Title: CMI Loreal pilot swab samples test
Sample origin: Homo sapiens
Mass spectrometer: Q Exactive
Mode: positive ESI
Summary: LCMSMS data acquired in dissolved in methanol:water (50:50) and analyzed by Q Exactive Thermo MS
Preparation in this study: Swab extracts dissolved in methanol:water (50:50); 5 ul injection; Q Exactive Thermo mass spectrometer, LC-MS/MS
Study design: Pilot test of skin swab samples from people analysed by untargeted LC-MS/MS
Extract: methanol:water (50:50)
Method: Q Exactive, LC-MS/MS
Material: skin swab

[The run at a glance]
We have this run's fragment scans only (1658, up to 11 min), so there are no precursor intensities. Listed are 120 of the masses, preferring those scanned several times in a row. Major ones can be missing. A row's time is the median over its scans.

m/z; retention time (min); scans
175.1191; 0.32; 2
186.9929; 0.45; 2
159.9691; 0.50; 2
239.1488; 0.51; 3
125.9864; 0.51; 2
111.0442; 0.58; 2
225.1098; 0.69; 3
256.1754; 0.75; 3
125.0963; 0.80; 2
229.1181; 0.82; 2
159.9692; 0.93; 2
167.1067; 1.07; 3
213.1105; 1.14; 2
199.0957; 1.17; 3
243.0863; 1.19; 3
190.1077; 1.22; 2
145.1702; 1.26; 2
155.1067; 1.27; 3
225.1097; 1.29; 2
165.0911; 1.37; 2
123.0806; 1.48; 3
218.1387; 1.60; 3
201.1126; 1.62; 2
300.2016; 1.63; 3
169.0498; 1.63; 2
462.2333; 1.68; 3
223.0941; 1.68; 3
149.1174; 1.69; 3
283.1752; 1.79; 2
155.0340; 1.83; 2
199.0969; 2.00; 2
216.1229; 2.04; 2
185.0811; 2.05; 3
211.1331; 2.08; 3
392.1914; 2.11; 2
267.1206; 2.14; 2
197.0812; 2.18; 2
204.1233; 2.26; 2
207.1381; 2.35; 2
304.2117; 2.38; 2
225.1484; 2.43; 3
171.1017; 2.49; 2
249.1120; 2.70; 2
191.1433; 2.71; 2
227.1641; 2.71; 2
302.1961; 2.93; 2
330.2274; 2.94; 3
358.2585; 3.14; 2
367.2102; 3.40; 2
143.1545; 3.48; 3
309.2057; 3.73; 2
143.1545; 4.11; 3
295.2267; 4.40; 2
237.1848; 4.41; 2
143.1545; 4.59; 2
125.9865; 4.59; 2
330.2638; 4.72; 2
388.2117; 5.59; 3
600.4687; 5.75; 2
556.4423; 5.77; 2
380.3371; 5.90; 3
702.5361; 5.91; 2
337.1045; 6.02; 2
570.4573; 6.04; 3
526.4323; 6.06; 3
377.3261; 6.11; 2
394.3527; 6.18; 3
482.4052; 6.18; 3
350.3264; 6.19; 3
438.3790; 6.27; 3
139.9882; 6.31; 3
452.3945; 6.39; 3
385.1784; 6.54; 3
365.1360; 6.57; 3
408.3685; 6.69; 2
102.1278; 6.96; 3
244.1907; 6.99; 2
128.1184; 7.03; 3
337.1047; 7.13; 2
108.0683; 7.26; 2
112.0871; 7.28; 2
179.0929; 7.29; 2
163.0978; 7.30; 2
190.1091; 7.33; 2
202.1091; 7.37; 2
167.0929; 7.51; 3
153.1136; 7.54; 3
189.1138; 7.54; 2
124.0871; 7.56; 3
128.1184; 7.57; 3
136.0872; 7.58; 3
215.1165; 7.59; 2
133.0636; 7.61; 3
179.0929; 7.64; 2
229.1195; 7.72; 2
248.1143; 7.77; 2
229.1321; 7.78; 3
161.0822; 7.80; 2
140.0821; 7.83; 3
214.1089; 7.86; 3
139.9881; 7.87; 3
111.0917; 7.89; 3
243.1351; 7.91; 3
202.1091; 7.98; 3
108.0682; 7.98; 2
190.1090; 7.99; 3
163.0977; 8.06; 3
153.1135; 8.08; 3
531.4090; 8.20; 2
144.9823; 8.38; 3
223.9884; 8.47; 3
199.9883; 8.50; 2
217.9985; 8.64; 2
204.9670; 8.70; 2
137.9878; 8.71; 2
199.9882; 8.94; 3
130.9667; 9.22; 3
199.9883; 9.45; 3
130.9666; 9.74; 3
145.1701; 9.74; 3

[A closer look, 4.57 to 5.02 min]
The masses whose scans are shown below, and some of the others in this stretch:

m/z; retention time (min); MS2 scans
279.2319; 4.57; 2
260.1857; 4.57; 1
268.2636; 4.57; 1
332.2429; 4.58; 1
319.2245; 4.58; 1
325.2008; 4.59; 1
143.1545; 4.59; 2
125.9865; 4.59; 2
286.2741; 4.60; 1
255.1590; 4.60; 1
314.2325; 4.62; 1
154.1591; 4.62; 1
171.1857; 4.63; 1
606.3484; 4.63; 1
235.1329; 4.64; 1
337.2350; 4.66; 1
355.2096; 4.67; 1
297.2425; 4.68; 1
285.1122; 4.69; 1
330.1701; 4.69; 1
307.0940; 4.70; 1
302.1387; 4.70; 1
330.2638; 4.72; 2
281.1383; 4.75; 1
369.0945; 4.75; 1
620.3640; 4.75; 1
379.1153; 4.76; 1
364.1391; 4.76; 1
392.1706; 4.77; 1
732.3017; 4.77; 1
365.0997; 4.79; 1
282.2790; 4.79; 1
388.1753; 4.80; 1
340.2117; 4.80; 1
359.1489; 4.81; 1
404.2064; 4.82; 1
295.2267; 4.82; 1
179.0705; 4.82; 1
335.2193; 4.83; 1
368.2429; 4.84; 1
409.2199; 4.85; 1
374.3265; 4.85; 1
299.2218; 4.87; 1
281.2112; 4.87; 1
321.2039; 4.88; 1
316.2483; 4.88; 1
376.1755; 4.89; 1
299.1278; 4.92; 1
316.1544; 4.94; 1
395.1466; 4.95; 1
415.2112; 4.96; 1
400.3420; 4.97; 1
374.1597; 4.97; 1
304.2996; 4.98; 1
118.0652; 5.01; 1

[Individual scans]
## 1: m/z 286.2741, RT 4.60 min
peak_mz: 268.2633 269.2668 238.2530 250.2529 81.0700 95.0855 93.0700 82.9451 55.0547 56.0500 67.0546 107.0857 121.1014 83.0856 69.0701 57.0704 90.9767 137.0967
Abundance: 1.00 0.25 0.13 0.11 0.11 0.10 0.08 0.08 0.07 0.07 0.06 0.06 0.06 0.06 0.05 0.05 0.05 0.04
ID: C17H36NO2+; most likely C17H35NO2 as [M+H]+. No structure assigned. Estimated probability 0.95. Likely class: Organooxygen compounds.
Fragment ions: m/z 55.0547 C4H7+ | m/z 56.0500 C3H6N+ | m/z 57.0704 C4H9+ | m/z 67.0546 C5H7+ | m/z 69.0701 C5H9+ | m/z 81.0700 C6H9+ | m/z 83.0856 C6H11+ | m/z 93.0700 C7H9+ | m/z 95.0855 C7H11+ | m/z 107.0857 C8H11+ | m/z 121.1014 C9H13+ | m/z 137.0967 C9H13O+ | m/z 238.2530 C16H32N+ loss of CH4O2 | m/z 250.2529 C17H32N+ loss of 2 H2O | m/z 268.2633 C17H34NO+ loss of H2O

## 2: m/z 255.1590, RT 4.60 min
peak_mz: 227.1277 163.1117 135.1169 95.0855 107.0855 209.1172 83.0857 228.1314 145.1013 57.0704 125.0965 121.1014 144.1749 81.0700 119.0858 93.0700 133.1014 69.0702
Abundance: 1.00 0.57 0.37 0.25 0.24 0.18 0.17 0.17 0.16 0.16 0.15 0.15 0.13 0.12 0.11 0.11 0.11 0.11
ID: C14H23O4+; most likely C14H22O4 as [M+H]+. No structure assigned. Estimated probability 0.95.
Fragment ions: m/z 57.0704 C4H9+ loss of C10H14O4 | m/z 69.0702 C5H9+ loss of C9H14O4 | m/z 81.0700 C6H9+ loss of C8H14O4 | m/z 83.0857 C6H11+ loss of C8H12O4 | m/z 93.0700 C7H9+ loss of C7H14O4 | m/z 95.0855 C7H11+ loss of C7H12O4 | m/z 107.0855 C8H11+ loss of C6H12O4 | m/z 119.0858 C9H11+ loss of C5H12O4 | m/z 121.1014 C9H13+ loss of C5H10O4 | m/z 125.0965 C8H13O+ loss of C6H10O3 | m/z 133.1014 C10H13+ loss of C4H10O4 | m/z 135.1169 C10H15+ loss of C4H8O4 | m/z 145.1013 C11H13+ | m/z 163.1117 C11H15O+ loss of C3H8O3 | m/z 209.1172 C12H17O3+ loss of C2H6O | m/z 227.1277 C12H19O4+ loss of C2H4

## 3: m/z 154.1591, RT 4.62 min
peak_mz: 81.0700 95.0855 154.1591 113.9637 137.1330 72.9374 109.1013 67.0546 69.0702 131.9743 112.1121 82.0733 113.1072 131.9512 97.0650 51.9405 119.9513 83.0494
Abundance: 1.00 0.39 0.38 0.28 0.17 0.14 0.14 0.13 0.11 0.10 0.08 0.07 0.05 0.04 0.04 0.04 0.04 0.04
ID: The ion is C10H20N+. Estimated probability 1.00.
Fragment ions: m/z 67.0546 C5H7+ loss of C5H13N | m/z 69.0702 C5H9+ loss of C5H11N | m/z 81.0700 C6H9+ loss of C4H11N | m/z 95.0855 C7H11+ loss of C3H9N | m/z 109.1013 C8H13+ loss of C2H7N | m/z 112.1121 C7H14N+ loss of C3H6 | m/z 137.1330 C10H17+ loss of NH3 | m/z 154.1591 precursor

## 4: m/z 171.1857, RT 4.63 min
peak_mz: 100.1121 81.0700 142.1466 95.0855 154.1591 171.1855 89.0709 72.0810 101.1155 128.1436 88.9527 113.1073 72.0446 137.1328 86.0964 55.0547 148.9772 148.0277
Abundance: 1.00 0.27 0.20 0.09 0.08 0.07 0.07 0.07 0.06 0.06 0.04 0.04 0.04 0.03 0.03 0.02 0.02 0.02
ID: C10H23N2+; most likely C10H22N2 as [M+H]+. No structure assigned. Estimated probability 0.86.
Fragment ions: m/z 72.0810 C4H10N+ loss of C6H13N | m/z 81.0700 C6H9+ | m/z 100.1121 C6H14N+ loss of C4H9N | m/z 113.1073 C6H13N2+ loss of C4H10 | m/z 128.1436 C8H18N+ loss of C2H5N | m/z 154.1591 C10H20N+ loss of NH3 | m/z 171.1855 precursor

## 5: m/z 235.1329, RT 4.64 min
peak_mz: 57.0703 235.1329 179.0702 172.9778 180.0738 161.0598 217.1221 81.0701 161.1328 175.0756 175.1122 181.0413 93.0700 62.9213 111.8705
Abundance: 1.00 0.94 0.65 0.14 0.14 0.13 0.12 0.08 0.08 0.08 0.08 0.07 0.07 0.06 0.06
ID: The ion is C14H19O3+. Estimated probability 1.00.
Fragment ions: m/z 57.0703 C4H9+ loss of C10H10O3 | m/z 81.0701 C6H9+ loss of C8H10O3 | m/z 93.0700 C7H9+ loss of C7H10O3 | m/z 161.0598 C10H9O2+ loss of C4H10O | m/z 161.1328 C12H17+ loss of C2H2O3 | m/z 175.0756 C11H11O2+ loss of C3H8O | m/z 175.1122 C12H15O+ loss of C2H4O2 | m/z 179.0702 C10H11O3+ loss of C4H8 | m/z 217.1221 C14H17O2+ loss of H2O | m/z 235.1329 precursor

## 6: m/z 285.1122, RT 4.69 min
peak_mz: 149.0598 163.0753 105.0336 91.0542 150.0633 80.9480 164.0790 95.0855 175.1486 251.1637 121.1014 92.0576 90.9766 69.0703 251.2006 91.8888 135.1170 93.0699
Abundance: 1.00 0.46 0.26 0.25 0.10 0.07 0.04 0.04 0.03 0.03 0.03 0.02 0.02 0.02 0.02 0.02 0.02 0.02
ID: C17H17O4+; most likely C17H16O4 as [M+H]+. No structure assigned. Estimated probability 0.95.
Fragment ions: m/z 91.0542 C7H7+ loss of C10H10O4 | m/z 105.0336 C7H5O+ loss of C10H12O3 | m/z 149.0598 C9H9O2+ loss of C8H8O2 | m/z 163.0753 C10H11O2+ loss of C7H6O2
Chance of each structure for C17H16O4 [M+H]+: 2-(2-phenylacetyl)oxyethyl benzoate, O=C(Cc1ccccc1)OCCOC(=O)c1ccccc1, p=0.49 | other, p=0.51

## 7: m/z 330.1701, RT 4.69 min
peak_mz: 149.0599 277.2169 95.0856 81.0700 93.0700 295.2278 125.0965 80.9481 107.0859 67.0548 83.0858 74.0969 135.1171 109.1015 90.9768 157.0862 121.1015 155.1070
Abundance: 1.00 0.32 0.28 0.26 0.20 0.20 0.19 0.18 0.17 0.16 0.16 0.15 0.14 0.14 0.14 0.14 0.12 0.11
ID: The ion is C19H24NO4+. Estimated probability 1.00.
Fragment ions: m/z 67.0548 C5H7+ | m/z 81.0700 C6H9+ | m/z 83.0858 C6H11+ | m/z 93.0700 C7H9+ | m/z 95.0856 C7H11+ | m/z 107.0859 C8H11+ | m/z 109.1015 C8H13+ | m/z 121.1015 C9H13+ | m/z 125.0965 C8H13O+ | m/z 135.1171 C10H15+ loss of C9H9NO4 | m/z 149.0599 C9H9O2+ loss of C10H15NO2 | m/z 155.1070 C9H15O2+ loss of C10H9NO2 | m/z 157.0862 C8H13O3+ loss of C11H11NO

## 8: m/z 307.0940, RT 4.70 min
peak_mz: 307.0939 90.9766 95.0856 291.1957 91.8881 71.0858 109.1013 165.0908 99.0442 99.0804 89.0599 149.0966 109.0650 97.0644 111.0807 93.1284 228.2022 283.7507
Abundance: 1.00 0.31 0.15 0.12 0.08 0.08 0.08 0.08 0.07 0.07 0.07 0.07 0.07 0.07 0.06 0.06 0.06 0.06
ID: Comes out with scan 6, and together they fit one molecule, C17H16O4, as [M+H]+ there and [M+Na]+ here. So this ion is probably C17H16NaO4+.

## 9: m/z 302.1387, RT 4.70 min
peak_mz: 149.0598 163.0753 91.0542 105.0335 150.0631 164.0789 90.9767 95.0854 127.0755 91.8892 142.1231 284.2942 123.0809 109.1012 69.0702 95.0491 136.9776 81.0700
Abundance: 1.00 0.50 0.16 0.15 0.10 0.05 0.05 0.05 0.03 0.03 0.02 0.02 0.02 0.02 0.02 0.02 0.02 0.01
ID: Elutes with scan 6, and the two masses fit one molecule, C17H16O4, as [M+H]+ there and [M+NH4]+ here. So this ion is probably C17H20NO4+.
Fragment ions: m/z 91.0542 C7H7+ | m/z 95.0854 C7H11+ | m/z 105.0335 C7H5O+ loss of C10H15NO3 | m/z 149.0598 C9H9O2+ loss of C8H11NO2 | m/z 163.0753 C10H11O2+ loss of C7H9NO2
Chance of each structure for C17H16O4 [M+NH4]+: 2-(2-phenylacetyl)oxyethyl benzoate, O=C(Cc1ccccc1)OCCOC(=O)c1ccccc1, p=0.39 | other, p=0.61

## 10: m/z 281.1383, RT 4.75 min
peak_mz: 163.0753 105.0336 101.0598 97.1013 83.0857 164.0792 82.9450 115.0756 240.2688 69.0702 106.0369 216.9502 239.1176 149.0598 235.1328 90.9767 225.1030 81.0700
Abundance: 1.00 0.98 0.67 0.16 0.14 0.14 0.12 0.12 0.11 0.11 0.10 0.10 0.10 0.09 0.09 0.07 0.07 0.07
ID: C15H21O5+; most likely C15H20O5 as [M+H]+. No structure assigned. Estimated probability 0.89. Likely class: Benzene and substituted derivatives.
Fragment ions: m/z 69.0702 C5H9+ | m/z 81.0700 C6H9+ | m/z 83.0857 C6H11+ loss of C9H10O5 | m/z 97.1013 C7H13+ loss of C8H8O5 | m/z 101.0598 C5H9O2+ loss of C10H12O3 | m/z 105.0336 C7H5O+ loss of C8H16O4 | m/z 115.0756 C6H11O2+ loss of C9H10O3 | m/z 149.0598 C9H9O2+ loss of C6H12O3 | m/z 163.0753 C10H11O2+ loss of C5H10O3 | m/z 235.1328 C14H19O3+ loss of CH2O2

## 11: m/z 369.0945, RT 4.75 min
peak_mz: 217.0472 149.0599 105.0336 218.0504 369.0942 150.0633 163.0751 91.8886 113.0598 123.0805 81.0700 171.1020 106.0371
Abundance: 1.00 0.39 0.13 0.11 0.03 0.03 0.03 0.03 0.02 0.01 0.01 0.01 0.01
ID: C18H18NaO7+; most likely C18H18O7 as [M+Na]+. No structure assigned. Estimated probability 0.93. Likely class: Benzene and substituted derivatives. This ion alone may not settle the call.
Fragment ions: m/z 105.0336 C7H5O+ | m/z 149.0599 C9H9O2+ | m/z 217.0472 C10H10NaO4+ loss of C8H8O3 | m/z 369.0942 precursor

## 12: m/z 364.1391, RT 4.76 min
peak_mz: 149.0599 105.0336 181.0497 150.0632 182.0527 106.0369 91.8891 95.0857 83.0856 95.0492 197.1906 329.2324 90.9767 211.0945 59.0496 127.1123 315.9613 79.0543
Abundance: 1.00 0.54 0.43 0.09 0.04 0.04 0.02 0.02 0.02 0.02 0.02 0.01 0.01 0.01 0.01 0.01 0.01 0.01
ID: Appears at about the same time as scan 11, and the two masses fit one molecule, C18H18O7, as [M+Na]+ there and [M+NH4]+ here. So this ion is probably C18H22NO7+.
Fragment ions: m/z 105.0336 C7H5O+ | m/z 149.0599 C9H9O2+ | m/z 181.0497 C9H9O4+ loss of C9H13NO3

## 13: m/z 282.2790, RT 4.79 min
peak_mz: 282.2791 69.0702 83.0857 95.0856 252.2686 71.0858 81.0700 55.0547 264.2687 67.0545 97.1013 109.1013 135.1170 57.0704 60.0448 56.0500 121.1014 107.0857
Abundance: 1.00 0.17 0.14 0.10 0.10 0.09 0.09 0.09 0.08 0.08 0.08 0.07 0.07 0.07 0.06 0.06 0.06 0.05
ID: The ion is C18H36NO+. Estimated probability 1.00.
Fragment ions: m/z 55.0547 C4H7+ | m/z 56.0500 C3H6N+ | m/z 57.0704 C4H9+ | m/z 60.0448 C2H6NO+ | m/z 67.0545 C5H7+ | m/z 69.0702 C5H9+ | m/z 71.0858 C5H11+ | m/z 81.0700 C6H9+ | m/z 83.0857 C6H11+ loss of C12H25NO | m/z 95.0856 C7H11+ loss of C11H25NO | m/z 97.1013 C7H13+ loss of C11H23NO | m/z 107.0857 C8H11+ | m/z 109.1013 C8H13+ loss of C10H23NO | m/z 121.1014 C9H13+ | m/z 135.1170 C10H15+ | m/z 252.2686 C17H34N+ loss of CH2O | m/z 264.2687 C18H34N+ loss of H2O | m/z 282.2791 precursor

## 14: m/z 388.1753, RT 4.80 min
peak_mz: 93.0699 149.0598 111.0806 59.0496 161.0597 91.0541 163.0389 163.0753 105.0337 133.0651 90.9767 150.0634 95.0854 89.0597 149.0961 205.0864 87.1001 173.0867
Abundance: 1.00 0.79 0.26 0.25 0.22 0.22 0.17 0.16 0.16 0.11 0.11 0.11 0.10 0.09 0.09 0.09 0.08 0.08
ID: C21H26NO6+; most likely C21H22O6 as [M+NH4]+. No structure assigned. Estimated probability 0.92.
Fragment ions: m/z 59.0496 C3H7O+ | m/z 91.0541 C7H7+ | m/z 93.0699 C7H9+ | m/z 95.0854 C7H11+ | m/z 105.0337 C7H5O+ | m/z 111.0806 C7H11O+ | m/z 133.0651 C9H9O+ | m/z 149.0598 C9H9O2+ | m/z 149.0961 C10H13O+ | m/z 161.0597 C10H9O2+ | m/z 163.0389 C9H7O3+ | m/z 163.0753 C10H11O2+ | m/z 205.0864 C12H13O3+ loss of C9H13NO3

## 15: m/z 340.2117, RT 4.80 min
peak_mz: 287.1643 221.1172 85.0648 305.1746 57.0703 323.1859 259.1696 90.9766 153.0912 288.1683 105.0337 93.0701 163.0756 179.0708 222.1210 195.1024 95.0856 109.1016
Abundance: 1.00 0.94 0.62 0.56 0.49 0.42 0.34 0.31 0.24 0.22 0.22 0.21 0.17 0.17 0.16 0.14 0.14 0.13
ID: C18H30NO5+; most likely C18H26O5 as [M+NH4]+. No structure assigned. Estimated probability 0.95.
Fragment ions: m/z 57.0703 C4H9+ | m/z 85.0648 C5H9O+ | m/z 93.0701 C7H9+ | m/z 95.0856 C7H11+ | m/z 105.0337 C7H5O+ | m/z 109.1016 C8H13+ | m/z 153.0912 C9H13O2+ loss of C9H17NO3 | m/z 163.0756 C10H11O2+ loss of C8H19NO3 | m/z 179.0708 C10H11O3+ loss of C8H19NO2 | m/z 195.1024 C11H15O3+ loss of C7H15NO2 | m/z 221.1172 C13H17O3+ loss of C5H13NO2 | m/z 259.1696 C17H23O2+ | m/z 287.1643 C18H23O3+ loss of 2 H2O + NH3 | m/z 305.1746 C18H25O4+ loss of H2O + NH3 | m/z 323.1859 C18H27O5+ loss of NH3

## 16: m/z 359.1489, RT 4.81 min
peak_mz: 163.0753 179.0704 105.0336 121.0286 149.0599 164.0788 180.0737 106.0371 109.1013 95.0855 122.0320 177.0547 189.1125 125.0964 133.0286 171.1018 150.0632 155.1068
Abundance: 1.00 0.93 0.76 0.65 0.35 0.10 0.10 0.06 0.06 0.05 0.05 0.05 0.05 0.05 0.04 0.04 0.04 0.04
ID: C20H23O6+; most likely C20H22O6 as [M+H]+. No structure assigned. Estimated probability 0.97. Likely class: Benzene and substituted derivatives.
Fragment ions: m/z 95.0855 C7H11+ | m/z 105.0336 C7H5O+ | m/z 109.1013 C8H13+ | m/z 121.0286 C7H5O2+ | m/z 125.0964 C8H13O+ | m/z 133.0286 C8H5O2+ | m/z 149.0599 C9H9O2+ | m/z 163.0753 C10H11O2+ loss of C10H12O4 | m/z 171.1018 C9H15O3+ loss of C11H8O3 | m/z 177.0547 C10H9O3+ loss of C10H14O3 | m/z 179.0704 C10H11O3+ loss of C10H12O3 | m/z 189.1125 C9H17O4+ loss of C11H6O2

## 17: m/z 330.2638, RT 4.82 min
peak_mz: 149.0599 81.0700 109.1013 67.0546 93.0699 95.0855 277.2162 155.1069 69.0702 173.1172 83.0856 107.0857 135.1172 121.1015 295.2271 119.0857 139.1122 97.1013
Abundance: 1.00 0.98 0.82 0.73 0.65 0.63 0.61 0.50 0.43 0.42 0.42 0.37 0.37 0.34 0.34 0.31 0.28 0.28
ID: The ion is C18H36NO4+. Estimated probability 1.00.
Fragment ions: m/z 67.0546 C5H7+ | m/z 69.0702 C5H9+ | m/z 81.0700 C6H9+ | m/z 83.0856 C6H11+ | m/z 93.0699 C7H9+ | m/z 95.0855 C7H11+ | m/z 97.1013 C7H13+ | m/z 107.0857 C8H11+ | m/z 109.1013 C8H13+ | m/z 119.0857 C9H11+ | m/z 121.1015 C9H13+ | m/z 135.1172 C10H15+ | m/z 139.1122 C9H15O+ loss of C9H21NO3 | m/z 149.0599 C9H9O2+ | m/z 155.1069 C9H15O2+ loss of C9H21NO2 | m/z 173.1172 C9H17O3+ loss of C9H19NO | m/z 277.2162 C18H29O2+ loss of 2 H2O + NH3 | m/z 295.2271 C18H31O3+ loss of H2O + NH3

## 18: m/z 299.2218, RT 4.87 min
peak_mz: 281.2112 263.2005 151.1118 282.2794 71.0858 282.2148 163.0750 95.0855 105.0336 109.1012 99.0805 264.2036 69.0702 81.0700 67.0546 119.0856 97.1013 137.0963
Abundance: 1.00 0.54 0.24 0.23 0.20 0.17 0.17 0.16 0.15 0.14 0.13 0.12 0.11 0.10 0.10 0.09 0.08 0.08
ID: C17H31O4+; most likely C17H30O4 as [M+H]+. No structure assigned. Estimated probability 0.95.
Fragment ions: m/z 67.0546 C5H7+ | m/z 69.0702 C5H9+ | m/z 71.0858 C5H11+ | m/z 81.0700 C6H9+ | m/z 95.0855 C7H11+ | m/z 97.1013 C7H13+ | m/z 99.0805 C6H11O+ | m/z 105.0336 C7H5O+ | m/z 109.1012 C8H13+ loss of C9H18O4 | m/z 119.0856 C9H11+ | m/z 137.0963 C9H13O+ loss of C8H18O3 | m/z 151.1118 C10H15O+ loss of C7H16O3 | m/z 163.0750 C10H11O2+ | m/z 263.2005 C17H27O2+ loss of 2 H2O | m/z 281.2112 C17H29O3+ loss of H2O

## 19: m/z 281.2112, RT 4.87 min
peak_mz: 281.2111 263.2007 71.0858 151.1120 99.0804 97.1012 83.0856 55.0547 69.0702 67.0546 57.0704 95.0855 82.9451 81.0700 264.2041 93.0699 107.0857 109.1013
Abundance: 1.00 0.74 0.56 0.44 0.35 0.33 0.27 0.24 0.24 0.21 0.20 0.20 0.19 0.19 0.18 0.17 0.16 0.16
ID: Elutes with scan 18, and the two masses fit one molecule, C17H30O4, as [M+H]+ there and [M+H-H2O]+ here. So this ion is probably C17H29O3+.
Fragment ions: m/z 55.0547 C4H7+ | m/z 57.0704 C4H9+ | m/z 67.0546 C5H7+ | m/z 69.0702 C5H9+ | m/z 71.0858 C5H11+ | m/z 81.0700 C6H9+ | m/z 83.0856 C6H11+ loss of C11H18O3 | m/z 93.0699 C7H9+ loss of C10H20O3 | m/z 95.0855 C7H11+ loss of C10H18O3 | m/z 97.1012 C7H13+ loss of C10H16O3 | m/z 99.0804 C6H11O+ loss of C11H18O2 | m/z 107.0857 C8H11+ loss of C9H18O3 | m/z 109.1013 C8H13+ loss of C9H16O3 | m/z 151.1120 C10H15O+ loss of C7H14O2 | m/z 263.2007 C17H27O2+ loss of H2O | m/z 281.2111 precursor

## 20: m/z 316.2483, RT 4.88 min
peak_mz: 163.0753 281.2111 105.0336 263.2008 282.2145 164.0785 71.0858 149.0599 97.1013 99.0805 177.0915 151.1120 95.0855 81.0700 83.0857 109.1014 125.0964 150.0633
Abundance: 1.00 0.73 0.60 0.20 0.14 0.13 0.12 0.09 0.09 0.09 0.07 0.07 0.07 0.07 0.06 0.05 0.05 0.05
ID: Appears at about the same time as scan 18, and together they fit one molecule, C17H30O4, as [M+H]+ there and [M+NH4]+ here. The ion is then C17H34NO4+.
Fragment ions: m/z 71.0858 C5H11+ | m/z 81.0700 C6H9+ | m/z 83.0857 C6H11+ | m/z 95.0855 C7H11+ | m/z 97.1013 C7H13+ | m/z 99.0805 C6H11O+ | m/z 105.0336 C7H5O+ | m/z 109.1014 C8H13+ | m/z 125.0964 C8H13O+ loss of C9H21NO3 | m/z 149.0599 C9H9O2+ | m/z 151.1120 C10H15O+ | m/z 163.0753 C10H11O2+ | m/z 263.2008 C17H27O2+ loss of 2 H2O + NH3 | m/z 281.2111 C17H29O3+ loss of H2O + NH3

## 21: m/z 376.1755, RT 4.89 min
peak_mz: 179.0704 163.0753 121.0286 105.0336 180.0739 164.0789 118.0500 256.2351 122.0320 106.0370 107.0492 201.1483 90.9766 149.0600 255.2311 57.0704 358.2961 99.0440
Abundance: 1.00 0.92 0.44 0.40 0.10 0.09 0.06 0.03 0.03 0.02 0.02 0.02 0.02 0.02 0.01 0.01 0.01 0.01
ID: Comes out with scan 16, and the two masses fit one molecule, C20H22O6, as [M+H]+ there and [M+NH4]+ here. So this ion is probably C20H26NO6+.
Fragment ions: m/z 105.0336 C7H5O+ | m/z 121.0286 C7H5O2+ | m/z 163.0753 C10H11O2+ | m/z 179.0704 C10H11O3+ loss of C10H15NO3

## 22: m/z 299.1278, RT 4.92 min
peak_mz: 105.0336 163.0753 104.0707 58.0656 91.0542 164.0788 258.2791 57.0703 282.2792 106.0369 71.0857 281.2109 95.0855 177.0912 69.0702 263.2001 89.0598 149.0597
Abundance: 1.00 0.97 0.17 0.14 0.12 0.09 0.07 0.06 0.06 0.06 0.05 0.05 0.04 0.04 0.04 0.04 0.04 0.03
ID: C18H19O4+; most likely C18H18O4 as [M+H]+. No structure assigned. Estimated probability 0.95.
Fragment ions: m/z 57.0703 C4H9+ | m/z 71.0857 C5H11+ | m/z 91.0542 C7H7+ | m/z 95.0855 C7H11+ | m/z 105.0336 C7H5O+ loss of C11H14O3 | m/z 163.0753 C10H11O2+ loss of C8H8O2

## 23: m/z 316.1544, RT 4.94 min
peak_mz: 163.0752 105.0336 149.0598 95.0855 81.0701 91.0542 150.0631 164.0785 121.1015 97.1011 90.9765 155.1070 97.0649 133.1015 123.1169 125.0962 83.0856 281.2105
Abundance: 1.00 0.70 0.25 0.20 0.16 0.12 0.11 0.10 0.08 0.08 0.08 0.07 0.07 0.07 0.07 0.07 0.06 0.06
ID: Comes out with scan 22, and the two masses fit one molecule, C18H18O4, as [M+H]+ there and [M+NH4]+ here. That would make the ion C18H22NO4+.
Fragment ions: m/z 81.0701 C6H9+ | m/z 83.0856 C6H11+ | m/z 91.0542 C7H7+ | m/z 95.0855 C7H11+ | m/z 97.0649 C6H9O+ | m/z 97.1011 C7H13+ | m/z 105.0336 C7H5O+ | m/z 121.1015 C9H13+ loss of C9H9NO4 | m/z 123.1169 C9H15+ loss of C9H7NO4 | m/z 125.0962 C8H13O+ loss of C10H9NO3 | m/z 133.1015 C10H13+ loss of C8H9NO4 | m/z 149.0598 C9H9O2+ loss of C9H13NO2 | m/z 155.1070 C9H15O2+ loss of C9H7NO2 | m/z 163.0752 C10H11O2+ loss of C8H11NO2

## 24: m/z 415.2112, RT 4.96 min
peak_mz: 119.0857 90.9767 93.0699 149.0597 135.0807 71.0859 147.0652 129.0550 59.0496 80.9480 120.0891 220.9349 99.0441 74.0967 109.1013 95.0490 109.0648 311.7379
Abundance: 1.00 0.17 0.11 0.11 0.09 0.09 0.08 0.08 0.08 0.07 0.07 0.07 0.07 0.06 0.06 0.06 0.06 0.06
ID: The ion is C24H31O6+. Estimated probability 0.97.
Fragment ions: m/z 59.0496 C3H7O+ | m/z 71.0859 C5H11+ | m/z 93.0699 C7H9+ | m/z 95.0490 C6H7O+ | m/z 99.0441 C5H7O2+ | m/z 109.0648 C7H9O+ | m/z 109.1013 C8H13+ | m/z 119.0857 C9H11+ | m/z 129.0550 C6H9O3+ | m/z 135.0807 C9H11O+ | m/z 147.0652 C6H11O4+ | m/z 149.0597 C9H9O2+

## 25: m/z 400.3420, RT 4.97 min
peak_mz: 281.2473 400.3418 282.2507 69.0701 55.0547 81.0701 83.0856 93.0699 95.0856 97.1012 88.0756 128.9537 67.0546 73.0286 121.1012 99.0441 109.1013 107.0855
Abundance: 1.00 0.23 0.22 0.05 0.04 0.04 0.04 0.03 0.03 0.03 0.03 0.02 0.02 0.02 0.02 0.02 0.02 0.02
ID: The ion is C23H46NO4+. Estimated probability 0.99.
Fragment ions: m/z 69.0701 C5H9+ | m/z 281.2473 C18H33O2+ loss of C5H13NO2 | m/z 400.3418 precursor
Chance of each structure for C23H46NO4 [M]+: 2-[(3S)-3-acetyloxyhexadecanoyl]oxyethyl-trimethylazanium, CCCCCCCCCCCCCC(CC(=O)OCC[N+](C)(C)C)OC(C)=O, p=0.18 | other, p=0.82

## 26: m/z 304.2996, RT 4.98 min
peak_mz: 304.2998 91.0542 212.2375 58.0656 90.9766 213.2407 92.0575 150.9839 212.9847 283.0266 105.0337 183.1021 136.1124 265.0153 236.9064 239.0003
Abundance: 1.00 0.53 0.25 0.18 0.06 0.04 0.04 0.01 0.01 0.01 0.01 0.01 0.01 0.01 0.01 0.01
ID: Benzododecinium, CCCCCCCCCCCC[N+](C)(C)Cc1ccccc1 or a close isomer (C21H38N, [M]+). Estimated probability 0.95. Likely class: Benzene and substituted derivatives.
Fragment ions: m/z 58.0656 C3H8N+ | m/z 91.0542 C7H7+ | m/z 212.2375 C14H30N+ loss of C7H8 | m/z 304.2998 precursor

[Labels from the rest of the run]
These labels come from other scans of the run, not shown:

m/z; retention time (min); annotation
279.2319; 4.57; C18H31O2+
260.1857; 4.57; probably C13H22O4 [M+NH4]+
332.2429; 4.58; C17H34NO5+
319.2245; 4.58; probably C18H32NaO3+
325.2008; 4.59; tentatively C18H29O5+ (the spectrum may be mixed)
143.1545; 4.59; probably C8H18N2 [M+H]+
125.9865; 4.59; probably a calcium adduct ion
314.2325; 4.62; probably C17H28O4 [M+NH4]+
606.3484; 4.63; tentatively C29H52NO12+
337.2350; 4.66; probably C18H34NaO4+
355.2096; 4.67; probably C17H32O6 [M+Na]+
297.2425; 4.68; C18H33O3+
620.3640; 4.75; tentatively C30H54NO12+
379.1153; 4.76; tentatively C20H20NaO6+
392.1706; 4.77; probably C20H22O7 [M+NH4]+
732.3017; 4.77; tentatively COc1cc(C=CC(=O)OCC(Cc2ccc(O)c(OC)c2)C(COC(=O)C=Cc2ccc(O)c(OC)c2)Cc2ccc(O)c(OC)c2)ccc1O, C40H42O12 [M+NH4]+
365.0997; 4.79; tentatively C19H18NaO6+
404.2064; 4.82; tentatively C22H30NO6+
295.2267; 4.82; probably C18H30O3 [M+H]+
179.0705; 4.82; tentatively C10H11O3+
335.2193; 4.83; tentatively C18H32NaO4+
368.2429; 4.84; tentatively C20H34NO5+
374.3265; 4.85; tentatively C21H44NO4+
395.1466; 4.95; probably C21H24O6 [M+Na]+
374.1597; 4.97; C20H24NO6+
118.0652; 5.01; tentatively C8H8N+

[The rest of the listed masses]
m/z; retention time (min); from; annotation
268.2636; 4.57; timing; probably [M+H-H2O]+ of the molecule that gives 286.2741 (C17H35NO2)
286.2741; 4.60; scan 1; probably C17H35NO2 [M+H]+
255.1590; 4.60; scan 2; probably C14H22O4 [M+H]+
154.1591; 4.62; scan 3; C10H20N+
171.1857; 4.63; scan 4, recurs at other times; probably C10H22N2 [M+H]+ (perhaps background, or a peak's tail)
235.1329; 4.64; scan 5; C14H19O3+
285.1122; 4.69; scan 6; probably C17H16O4 [M+H]+
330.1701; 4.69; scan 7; C19H24NO4+
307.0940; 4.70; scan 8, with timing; probably [M+Na]+ of the molecule that gives 285.1122 (C17H16O4)
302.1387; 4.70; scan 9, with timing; probably [M+NH4]+ of the molecule that gives 285.1122 (C17H16O4)
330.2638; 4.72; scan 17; C18H36NO4+
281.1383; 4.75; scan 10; probably C15H20O5 [M+H]+
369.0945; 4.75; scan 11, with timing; probably [M+Na]+ of the molecule that gives 364.1391 (C18H18O7)
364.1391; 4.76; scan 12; probably C18H18O7 [M+NH4]+
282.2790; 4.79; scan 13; C18H36NO+
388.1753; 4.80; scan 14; probably C21H22O6 [M+NH4]+
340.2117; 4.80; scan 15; probably C18H26O5 [M+NH4]+
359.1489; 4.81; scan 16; probably C20H22O6 [M+H]+
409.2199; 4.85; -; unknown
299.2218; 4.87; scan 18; probably C17H30O4 [M+H]+
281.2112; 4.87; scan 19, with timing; probably [M+H-H2O]+ of the molecule that gives 299.2218 (C17H30O4)
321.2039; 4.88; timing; probably [M+Na]+ of the molecule that gives 299.2218 (C17H30O4)
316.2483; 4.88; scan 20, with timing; probably [M+NH4]+ of the molecule that gives 299.2218 (C17H30O4)
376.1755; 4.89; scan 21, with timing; probably [M+NH4]+ of the molecule that gives 359.1489 (C20H22O6)
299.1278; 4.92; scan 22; probably C18H18O4 [M+H]+
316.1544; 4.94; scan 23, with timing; probably [M+NH4]+ of the molecule that gives 299.1278 (C18H18O4)
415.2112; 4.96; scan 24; C24H31O6+
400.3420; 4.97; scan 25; C23H46NO4+
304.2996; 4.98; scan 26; Benzododecinium or an isomer, C21H38N [M]+, usually a lab contaminant

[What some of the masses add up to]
- At 4.60 min, 2 masses probably come from one molecule, C17H35NO2: 286.2741 [M+H]+ and 268.2636 [M+H-H2O]+.
- At 4.69 min, 3 masses probably come from one molecule, C17H16O4: 285.1122 [M+H]+, 307.0940 [M+Na]+ and 302.1387 [M+NH4]+.
- At 4.76 min, 2 masses probably come from one molecule, C18H18O7: 364.1391 [M+NH4]+ and 369.0945 [M+Na]+.
- At 4.81 min, 2 masses probably come from one molecule, C20H22O6: 359.1489 [M+H]+ and 376.1755 [M+NH4]+.
- At 4.87 min, 4 masses probably come from one molecule, C17H30O4: 299.2218 [M+H]+, 321.2039 [M+Na]+, 316.2483 [M+NH4]+ and 281.2112 [M+H-H2O]+.
- At 4.92 min, 2 masses probably come from one molecule, C18H18O4: 299.1278 [M+H]+ and 316.1544 [M+NH4]+.